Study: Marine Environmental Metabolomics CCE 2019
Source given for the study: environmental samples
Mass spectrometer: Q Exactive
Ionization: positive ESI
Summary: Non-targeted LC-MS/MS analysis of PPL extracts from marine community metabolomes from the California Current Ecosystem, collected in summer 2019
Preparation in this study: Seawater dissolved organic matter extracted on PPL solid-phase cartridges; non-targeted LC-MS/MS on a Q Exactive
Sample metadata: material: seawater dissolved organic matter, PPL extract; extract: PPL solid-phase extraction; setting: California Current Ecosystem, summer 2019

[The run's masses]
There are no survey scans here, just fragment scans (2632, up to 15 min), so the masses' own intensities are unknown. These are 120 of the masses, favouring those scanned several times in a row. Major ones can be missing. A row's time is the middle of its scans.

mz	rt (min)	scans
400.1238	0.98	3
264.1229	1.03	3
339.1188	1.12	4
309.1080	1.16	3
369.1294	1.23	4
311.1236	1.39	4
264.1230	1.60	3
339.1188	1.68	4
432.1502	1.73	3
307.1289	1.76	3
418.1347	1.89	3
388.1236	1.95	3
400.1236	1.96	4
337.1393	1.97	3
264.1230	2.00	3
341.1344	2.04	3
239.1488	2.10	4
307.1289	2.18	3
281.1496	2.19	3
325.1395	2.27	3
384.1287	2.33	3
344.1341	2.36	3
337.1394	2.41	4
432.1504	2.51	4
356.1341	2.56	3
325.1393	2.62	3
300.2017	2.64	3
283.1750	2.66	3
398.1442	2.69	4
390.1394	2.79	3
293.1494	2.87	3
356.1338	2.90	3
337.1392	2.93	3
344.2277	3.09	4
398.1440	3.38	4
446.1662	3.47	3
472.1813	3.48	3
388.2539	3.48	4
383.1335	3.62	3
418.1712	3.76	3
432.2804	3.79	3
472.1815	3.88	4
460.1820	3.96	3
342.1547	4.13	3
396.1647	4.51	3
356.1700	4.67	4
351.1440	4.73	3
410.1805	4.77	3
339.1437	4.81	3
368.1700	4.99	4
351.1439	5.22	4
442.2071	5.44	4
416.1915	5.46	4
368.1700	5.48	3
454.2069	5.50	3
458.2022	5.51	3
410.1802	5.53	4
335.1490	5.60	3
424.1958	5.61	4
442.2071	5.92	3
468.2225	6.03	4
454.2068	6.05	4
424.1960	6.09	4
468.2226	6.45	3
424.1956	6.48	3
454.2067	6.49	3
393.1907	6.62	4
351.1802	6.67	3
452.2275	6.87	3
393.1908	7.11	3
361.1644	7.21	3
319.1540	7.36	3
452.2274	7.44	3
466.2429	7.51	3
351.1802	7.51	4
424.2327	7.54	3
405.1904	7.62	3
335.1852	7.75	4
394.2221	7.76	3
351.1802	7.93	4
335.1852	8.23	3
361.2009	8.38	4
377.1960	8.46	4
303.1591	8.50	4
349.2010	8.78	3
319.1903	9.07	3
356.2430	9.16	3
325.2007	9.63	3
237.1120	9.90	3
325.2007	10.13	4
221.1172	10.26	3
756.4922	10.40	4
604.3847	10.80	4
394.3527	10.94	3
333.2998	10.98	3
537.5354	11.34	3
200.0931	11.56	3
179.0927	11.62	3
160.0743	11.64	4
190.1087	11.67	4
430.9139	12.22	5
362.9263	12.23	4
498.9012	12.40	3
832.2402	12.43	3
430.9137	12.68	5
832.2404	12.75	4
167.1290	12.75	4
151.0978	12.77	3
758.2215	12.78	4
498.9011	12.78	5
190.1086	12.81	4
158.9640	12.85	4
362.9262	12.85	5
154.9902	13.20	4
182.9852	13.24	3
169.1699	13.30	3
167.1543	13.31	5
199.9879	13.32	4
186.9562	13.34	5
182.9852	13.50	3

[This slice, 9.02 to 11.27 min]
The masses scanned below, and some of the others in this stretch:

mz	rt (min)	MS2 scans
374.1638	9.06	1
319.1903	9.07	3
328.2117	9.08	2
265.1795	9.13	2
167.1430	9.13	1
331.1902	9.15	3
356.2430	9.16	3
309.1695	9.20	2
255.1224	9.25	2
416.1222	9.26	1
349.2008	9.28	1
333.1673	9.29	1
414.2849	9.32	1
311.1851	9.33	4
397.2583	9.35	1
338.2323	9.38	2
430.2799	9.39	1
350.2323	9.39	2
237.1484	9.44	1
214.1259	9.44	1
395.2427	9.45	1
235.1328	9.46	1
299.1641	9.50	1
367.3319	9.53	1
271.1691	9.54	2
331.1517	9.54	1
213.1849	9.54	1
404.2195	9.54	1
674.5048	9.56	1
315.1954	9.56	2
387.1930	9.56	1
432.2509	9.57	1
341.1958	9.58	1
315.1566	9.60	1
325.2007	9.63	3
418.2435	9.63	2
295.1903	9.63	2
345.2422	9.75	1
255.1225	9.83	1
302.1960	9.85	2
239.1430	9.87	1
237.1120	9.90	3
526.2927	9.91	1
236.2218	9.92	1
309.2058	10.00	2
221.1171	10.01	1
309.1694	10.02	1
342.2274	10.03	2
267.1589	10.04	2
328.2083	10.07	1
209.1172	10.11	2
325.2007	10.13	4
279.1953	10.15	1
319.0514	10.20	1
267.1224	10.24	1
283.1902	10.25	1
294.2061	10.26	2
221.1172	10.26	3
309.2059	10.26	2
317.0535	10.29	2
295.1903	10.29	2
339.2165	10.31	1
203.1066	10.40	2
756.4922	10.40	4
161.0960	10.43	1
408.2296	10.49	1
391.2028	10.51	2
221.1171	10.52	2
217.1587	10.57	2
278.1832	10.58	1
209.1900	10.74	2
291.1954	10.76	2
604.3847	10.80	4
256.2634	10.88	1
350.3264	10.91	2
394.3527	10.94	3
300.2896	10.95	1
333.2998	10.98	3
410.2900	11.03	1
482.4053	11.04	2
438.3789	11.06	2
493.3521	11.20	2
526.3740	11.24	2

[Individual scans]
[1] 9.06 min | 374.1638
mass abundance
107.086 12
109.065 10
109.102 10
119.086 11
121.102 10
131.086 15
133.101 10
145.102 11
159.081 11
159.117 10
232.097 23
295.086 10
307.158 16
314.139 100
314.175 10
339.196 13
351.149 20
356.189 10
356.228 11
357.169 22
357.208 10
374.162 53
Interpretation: By mass alone: 145.102 C11H13+, 133.101 C10H13+, 131.086 C10H11+, 119.086 C9H11+, 107.086 C8H11+. Formula: undetermined. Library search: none.

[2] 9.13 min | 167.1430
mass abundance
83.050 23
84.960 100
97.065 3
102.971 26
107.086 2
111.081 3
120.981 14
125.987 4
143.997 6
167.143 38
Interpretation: The ion is C11H19O+. Much of the strong signal is not assigned to this ion.

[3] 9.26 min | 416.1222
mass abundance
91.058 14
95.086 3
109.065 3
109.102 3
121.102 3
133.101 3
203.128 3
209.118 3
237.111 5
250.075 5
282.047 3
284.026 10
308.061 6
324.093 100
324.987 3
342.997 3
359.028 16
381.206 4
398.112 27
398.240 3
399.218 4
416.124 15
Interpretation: Precursor loses H2O to 398.112. Formula candidates: C14H26NO11S+, score 0.35. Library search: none.

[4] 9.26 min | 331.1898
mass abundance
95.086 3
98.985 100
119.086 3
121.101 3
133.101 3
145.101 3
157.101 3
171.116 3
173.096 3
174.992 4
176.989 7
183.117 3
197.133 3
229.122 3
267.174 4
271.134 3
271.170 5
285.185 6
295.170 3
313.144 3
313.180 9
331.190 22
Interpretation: The ion is C20H27O4+. Much of the strong signal is not assigned to this ion.

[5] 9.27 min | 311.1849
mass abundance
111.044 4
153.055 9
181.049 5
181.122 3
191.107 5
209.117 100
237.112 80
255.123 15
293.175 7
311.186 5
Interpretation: Precursor loses C4H8 to 255.123. Tentative composition C17H27O5+. Estimated probability 0.83.

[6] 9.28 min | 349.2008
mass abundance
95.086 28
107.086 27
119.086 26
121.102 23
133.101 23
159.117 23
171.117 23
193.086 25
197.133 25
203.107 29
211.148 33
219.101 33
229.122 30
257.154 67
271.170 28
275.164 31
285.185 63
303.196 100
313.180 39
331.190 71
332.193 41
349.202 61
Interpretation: Precursor loses 2 H2O to 313.180, CH2O2 to 303.196, CH2O2 + H2O to 285.185. Ion C20H29O5+, likely [M+H]+ of C20H28O5; structure open. Estimated probability 0.83.

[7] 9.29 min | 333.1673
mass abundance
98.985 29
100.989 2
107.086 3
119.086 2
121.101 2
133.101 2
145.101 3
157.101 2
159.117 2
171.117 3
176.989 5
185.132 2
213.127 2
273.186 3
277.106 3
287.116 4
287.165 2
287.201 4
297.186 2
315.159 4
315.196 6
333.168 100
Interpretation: Precursor loses C4H8 to 277.106. Tentative composition C17H26NaO5+. Estimated probability 0.63.

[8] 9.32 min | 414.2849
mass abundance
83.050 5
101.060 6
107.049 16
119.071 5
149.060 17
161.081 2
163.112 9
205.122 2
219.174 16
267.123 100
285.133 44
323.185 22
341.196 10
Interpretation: The ion is C22H40NO6+. Much of the strong signal is not assigned to this ion.

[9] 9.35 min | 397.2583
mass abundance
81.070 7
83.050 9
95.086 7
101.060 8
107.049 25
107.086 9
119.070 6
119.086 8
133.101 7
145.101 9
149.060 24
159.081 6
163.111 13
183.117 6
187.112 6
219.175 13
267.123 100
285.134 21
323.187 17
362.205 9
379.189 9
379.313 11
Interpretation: Ion C22H37O6+, likely [M+H]+ of C22H36O6; structure open. Estimated probability 0.89.
Ranked candidates for C22H36O6 [M+H]+:
CC(C)(C)c1cc(CCC(=O)OCC(CO)(CO)CO)cc(C(C)(C)C)c1O (0.44)
other (0.56)

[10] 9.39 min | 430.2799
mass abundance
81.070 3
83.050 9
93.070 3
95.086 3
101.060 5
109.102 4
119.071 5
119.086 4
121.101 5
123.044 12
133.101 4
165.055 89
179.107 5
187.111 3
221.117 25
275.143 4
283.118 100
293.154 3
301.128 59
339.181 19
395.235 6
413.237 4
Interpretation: By mass alone: 123.044 C7H7O2+, 101.060 C5H9O2+, 83.050 C5H7O+. Formula: undetermined. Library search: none.

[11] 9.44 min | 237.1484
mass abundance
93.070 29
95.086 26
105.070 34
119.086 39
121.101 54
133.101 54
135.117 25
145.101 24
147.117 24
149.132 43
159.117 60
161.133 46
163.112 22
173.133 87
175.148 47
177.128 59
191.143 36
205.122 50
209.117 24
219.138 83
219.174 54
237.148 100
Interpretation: Precursor loses H2O to 219.138, CH4O to 205.122, C2H4O2 to 177.128, CH2O2 + H2O to 173.133. The ion is C14H21O3+. A better scan would help confirm this. Estimated probability 0.98.

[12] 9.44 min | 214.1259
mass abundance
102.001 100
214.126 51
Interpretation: Ion C11H20NOS+, likely [M+H]+ of C11H19NOS; structure open. Estimated probability 0.77.
Ranked candidates for C11H19NOS [M+H]+:
Octhilinone, CCCCCCCCn1sccc1=O (0.22)
other (0.78)

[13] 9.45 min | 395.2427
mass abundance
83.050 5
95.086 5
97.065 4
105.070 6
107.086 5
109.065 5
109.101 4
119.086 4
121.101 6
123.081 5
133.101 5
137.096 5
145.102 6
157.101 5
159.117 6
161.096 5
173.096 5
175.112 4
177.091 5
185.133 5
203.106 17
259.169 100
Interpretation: Ion C22H35O6+, likely [M+H]+ of C22H34O6; structure open. Estimated probability 0.88.

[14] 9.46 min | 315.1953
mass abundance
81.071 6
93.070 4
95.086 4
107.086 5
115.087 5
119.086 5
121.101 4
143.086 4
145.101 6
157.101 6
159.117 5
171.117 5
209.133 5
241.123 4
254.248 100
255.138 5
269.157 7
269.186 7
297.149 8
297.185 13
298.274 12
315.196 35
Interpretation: Precursor loses H2O to 297.185. The ion is C20H27O3+. Much of the strong signal is not assigned to this ion.

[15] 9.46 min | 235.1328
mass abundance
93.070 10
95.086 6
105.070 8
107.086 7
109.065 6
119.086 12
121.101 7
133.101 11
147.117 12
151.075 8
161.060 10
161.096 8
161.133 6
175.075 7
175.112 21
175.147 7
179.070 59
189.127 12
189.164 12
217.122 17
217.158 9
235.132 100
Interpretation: Precursor loses H2O to 217.122, CH2O2 to 189.127, C4H8 to 179.070, C2H4O2 to 175.112. Ion C14H19O3+, likely [M+H]+ of C14H18O3; structure open. Estimated probability 0.74.

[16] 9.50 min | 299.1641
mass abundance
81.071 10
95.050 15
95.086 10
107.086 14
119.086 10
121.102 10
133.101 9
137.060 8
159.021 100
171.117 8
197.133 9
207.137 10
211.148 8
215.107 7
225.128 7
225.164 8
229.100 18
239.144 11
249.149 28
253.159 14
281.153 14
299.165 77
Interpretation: Precursor loses H2O to 281.153, CH2O2 to 253.159, C2H4O2 to 239.144. Tentative composition C19H23O3+.

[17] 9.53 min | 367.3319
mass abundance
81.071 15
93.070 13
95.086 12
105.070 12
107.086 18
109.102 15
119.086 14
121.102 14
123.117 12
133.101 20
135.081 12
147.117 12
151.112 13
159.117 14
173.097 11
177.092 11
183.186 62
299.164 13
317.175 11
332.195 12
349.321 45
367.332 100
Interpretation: Likely 1,13-diazacyclotetracosane-2,14-dione, O=C1CCCCCCCCCCNC(=O)CCCCCCCCCCN1 (C22H42N2O2, [M+H]+). A better scan would help confirm this. Estimated probability 0.72.
Ranked candidates for C22H42N2O2 [M+H]+:
1,13-diazacyclotetracosane-2,14-dione, O=C1CCCCCCCCCCNC(=O)CCCCCCCCCCN1 (0.72)
other (0.28)

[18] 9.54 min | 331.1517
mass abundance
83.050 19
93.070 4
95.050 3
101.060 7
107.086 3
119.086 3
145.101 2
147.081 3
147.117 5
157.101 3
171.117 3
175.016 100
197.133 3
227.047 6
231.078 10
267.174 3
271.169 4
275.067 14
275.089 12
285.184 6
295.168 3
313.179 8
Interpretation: Precursor loses C4H8 to 275.089. Ion C17H24NaO5+, likely [M+Na]+ of C17H24O5; structure open. A better scan would help confirm this. Estimated probability 0.77.

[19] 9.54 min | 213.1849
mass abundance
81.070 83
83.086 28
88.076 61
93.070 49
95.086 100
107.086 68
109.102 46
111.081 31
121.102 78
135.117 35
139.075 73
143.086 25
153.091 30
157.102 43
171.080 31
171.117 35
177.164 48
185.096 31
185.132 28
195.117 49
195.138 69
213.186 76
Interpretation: Precursor loses 2 H2O to 177.164. The ion is C13H25O2+. A better scan would help confirm this.

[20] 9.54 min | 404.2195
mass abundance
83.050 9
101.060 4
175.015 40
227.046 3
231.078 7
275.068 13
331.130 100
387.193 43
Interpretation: Reads as metal adduct ion. Estimated probability 0.57.

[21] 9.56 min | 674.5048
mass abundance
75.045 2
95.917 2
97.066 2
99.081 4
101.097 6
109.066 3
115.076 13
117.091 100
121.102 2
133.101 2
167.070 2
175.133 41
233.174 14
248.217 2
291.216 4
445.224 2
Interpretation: Likely PPG (11), CC(O)COC(C)COC(C)COC(C)COC(C)COC(C)COC(C)COC(C)COC(C)COC(C)COC(C)CO (C33H68O12, [M+NH4]+). Estimated probability 0.71. Likely class: Organooxygen compounds.
Ranked candidates for C33H68O12 [M+NH4]+:
PPG (11), CC(O)COC(C)COC(C)COC(C)COC(C)COC(C)COC(C)COC(C)COC(C)COC(C)COC(C)CO (0.71)
other (0.29)

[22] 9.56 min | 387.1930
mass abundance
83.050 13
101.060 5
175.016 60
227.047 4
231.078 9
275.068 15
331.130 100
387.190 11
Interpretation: Precursor loses C4H8 to 331.130. Tentative composition C21H27N2O5+. Estimated probability 0.75.

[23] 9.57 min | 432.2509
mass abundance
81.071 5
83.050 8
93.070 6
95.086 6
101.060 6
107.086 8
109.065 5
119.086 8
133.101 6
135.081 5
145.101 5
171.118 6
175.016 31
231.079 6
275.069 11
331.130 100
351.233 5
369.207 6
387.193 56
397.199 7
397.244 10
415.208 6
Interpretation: Tentative composition C21H39NO6P+. Another ion of the same compound would help confirm this.

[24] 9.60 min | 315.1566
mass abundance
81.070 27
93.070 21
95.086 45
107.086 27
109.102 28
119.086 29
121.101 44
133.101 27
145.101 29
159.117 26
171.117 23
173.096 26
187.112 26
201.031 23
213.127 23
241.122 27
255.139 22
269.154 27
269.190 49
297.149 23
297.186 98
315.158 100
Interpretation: Ion C17H24NaO4+, likely [M+Na]+ of C17H24O4; structure open. Estimated probability 0.78.

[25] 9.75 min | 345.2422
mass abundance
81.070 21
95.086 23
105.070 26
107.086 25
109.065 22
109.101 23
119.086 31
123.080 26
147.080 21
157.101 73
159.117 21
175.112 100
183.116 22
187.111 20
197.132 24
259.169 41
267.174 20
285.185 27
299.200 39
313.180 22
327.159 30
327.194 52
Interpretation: Precursor loses C2H6O to 299.200. Tentative composition C22H33O3+. Estimated probability 0.88.

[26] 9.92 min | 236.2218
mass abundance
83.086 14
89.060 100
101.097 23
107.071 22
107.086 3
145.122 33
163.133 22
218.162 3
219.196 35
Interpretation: Precursor loses NH3 to 219.196. Likely 1-[2-(2-butoxyethoxy)ethoxy]butane, CCCCOCCOCCOCCCC (C12H26O3, [M+NH4]+). Estimated probability 0.80.
Ranked candidates for C12H26O3 [M+NH4]+:
1-[2-(2-butoxyethoxy)ethoxy]butane, CCCCOCCOCCOCCCC (0.80)
other (0.20)

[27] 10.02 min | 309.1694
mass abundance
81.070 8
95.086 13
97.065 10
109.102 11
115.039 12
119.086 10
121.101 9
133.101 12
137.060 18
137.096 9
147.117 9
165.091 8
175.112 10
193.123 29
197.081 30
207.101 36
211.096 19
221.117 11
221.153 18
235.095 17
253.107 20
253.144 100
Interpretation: Precursor loses C4H8 to 253.107. Tentative composition C17H25O5+. Estimated probability 0.82.

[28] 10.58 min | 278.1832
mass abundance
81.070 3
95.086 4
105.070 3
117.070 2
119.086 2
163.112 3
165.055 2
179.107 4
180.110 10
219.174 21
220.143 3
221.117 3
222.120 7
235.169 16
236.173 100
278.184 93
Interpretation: Precursor loses C2H2O to 236.173. The ion is C17H25O3+. What was isolated is the M+1 isotope of that ion.

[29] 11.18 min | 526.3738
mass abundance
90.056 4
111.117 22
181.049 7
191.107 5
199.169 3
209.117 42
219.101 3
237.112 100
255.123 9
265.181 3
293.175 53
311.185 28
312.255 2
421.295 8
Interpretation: Ion C29H52NO7+, likely [M+NH4]+ of C29H48O7; structure open. Estimated probability 0.86.

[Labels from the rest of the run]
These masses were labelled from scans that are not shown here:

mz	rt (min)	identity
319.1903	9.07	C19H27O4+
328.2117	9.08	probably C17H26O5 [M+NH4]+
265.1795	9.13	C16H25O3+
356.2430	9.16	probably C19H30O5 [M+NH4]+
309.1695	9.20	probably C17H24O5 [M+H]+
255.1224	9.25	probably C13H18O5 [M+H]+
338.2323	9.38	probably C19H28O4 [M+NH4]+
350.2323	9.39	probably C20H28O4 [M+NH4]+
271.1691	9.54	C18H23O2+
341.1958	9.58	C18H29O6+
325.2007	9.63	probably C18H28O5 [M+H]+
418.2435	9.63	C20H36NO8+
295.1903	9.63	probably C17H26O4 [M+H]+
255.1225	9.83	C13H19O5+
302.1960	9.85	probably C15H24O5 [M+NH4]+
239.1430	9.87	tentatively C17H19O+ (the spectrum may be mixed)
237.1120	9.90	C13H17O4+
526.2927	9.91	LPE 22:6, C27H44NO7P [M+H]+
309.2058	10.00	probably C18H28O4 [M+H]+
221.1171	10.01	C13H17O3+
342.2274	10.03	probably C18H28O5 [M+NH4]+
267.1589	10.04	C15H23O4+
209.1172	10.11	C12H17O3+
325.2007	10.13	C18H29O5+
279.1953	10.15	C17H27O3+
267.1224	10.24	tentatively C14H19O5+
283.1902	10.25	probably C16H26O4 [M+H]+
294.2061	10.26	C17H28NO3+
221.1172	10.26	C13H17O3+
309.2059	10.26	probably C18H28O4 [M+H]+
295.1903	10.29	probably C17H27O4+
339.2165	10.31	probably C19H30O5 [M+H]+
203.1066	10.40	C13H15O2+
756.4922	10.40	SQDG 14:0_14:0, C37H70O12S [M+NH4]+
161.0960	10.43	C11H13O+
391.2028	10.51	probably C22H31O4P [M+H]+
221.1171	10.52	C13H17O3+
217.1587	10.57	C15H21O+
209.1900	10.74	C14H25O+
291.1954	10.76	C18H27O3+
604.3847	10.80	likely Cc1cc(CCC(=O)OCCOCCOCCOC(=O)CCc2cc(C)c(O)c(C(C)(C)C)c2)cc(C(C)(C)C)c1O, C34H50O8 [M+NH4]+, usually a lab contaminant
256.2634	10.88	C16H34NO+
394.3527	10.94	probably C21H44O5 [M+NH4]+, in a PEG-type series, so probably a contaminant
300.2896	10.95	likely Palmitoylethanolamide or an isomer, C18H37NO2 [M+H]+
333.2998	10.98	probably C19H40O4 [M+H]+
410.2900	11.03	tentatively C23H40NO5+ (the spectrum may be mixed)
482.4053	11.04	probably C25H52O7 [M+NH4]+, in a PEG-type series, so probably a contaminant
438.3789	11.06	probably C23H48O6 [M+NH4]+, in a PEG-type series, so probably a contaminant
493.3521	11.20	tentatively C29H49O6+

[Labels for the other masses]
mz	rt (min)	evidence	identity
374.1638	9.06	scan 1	no label
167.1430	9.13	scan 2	probably C11H19O+ (the spectrum may be mixed)
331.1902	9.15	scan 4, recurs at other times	probably C20H27O4+ (the spectrum may be mixed) (perhaps background, or a peak's tail)
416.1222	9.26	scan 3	no label
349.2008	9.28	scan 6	probably C20H28O5 [M+H]+
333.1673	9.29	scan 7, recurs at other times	tentatively C17H26NaO5+ (perhaps background, or a peak's tail)
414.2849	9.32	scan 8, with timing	probably [M+NH4]+ of the molecule that gives 397.2583 (C22H36O6)
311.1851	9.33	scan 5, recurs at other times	tentatively C17H27O5+ (perhaps background, or a peak's tail)
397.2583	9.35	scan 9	probably C22H36O6 [M+H]+
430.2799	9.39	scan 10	no label
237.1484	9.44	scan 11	probably C14H21O3+
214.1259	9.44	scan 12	probably C11H19NOS [M+H]+
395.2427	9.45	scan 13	probably C22H34O6 [M+H]+
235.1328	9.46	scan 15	probably C14H18O3 [M+H]+
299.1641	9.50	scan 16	tentatively C19H23O3+
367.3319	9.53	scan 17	likely 1,13-diazacyclotetracosane-2,14-dione, C22H42N2O2 [M+H]+, usually a lab contaminant
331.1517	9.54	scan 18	probably C17H24O5 [M+Na]+
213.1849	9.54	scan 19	probably C13H25O2+
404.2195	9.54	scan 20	probably a metal adduct ion
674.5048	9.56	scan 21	likely PPG (11), C33H68O12 [M+NH4]+, usually a lab contaminant
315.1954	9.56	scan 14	probably C20H27O3+ (the spectrum may be mixed)
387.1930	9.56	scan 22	tentatively C21H27N2O5+
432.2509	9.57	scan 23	tentatively C21H39NO6P+
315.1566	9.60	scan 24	probably C17H24O4 [M+Na]+
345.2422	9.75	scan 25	tentatively C22H33O3+
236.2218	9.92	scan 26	likely 1-[2-(2-butoxyethoxy)ethoxy]butane, C12H26O3 [M+NH4]+, usually a lab contaminant
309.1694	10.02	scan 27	tentatively C17H25O5+
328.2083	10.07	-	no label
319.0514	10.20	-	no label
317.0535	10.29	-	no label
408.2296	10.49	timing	probably [M+NH4]+ of the molecule that gives 391.2028 (C22H31O4P)
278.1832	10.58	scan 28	perhaps an isotope peak of C17H25O3+
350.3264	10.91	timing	probably [M+NH4]+ of the molecule that gives 333.2998 (C19H40O4)
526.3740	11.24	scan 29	probably C29H48O7 [M+NH4]+

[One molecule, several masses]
- At 9.35 min, 2 masses probably come from one molecule, C22H36O6: 397.2583 [M+H]+ and 414.2849 [M+NH4]+.
- At 10.51 min, 2 masses probably come from one molecule, C22H31O4P: 391.2028 [M+H]+ and 408.2296 [M+NH4]+.
- At 10.98 min, 2 masses probably come from one molecule, C19H40O4: 333.2998 [M+H]+ and 350.3264 [M+NH4]+.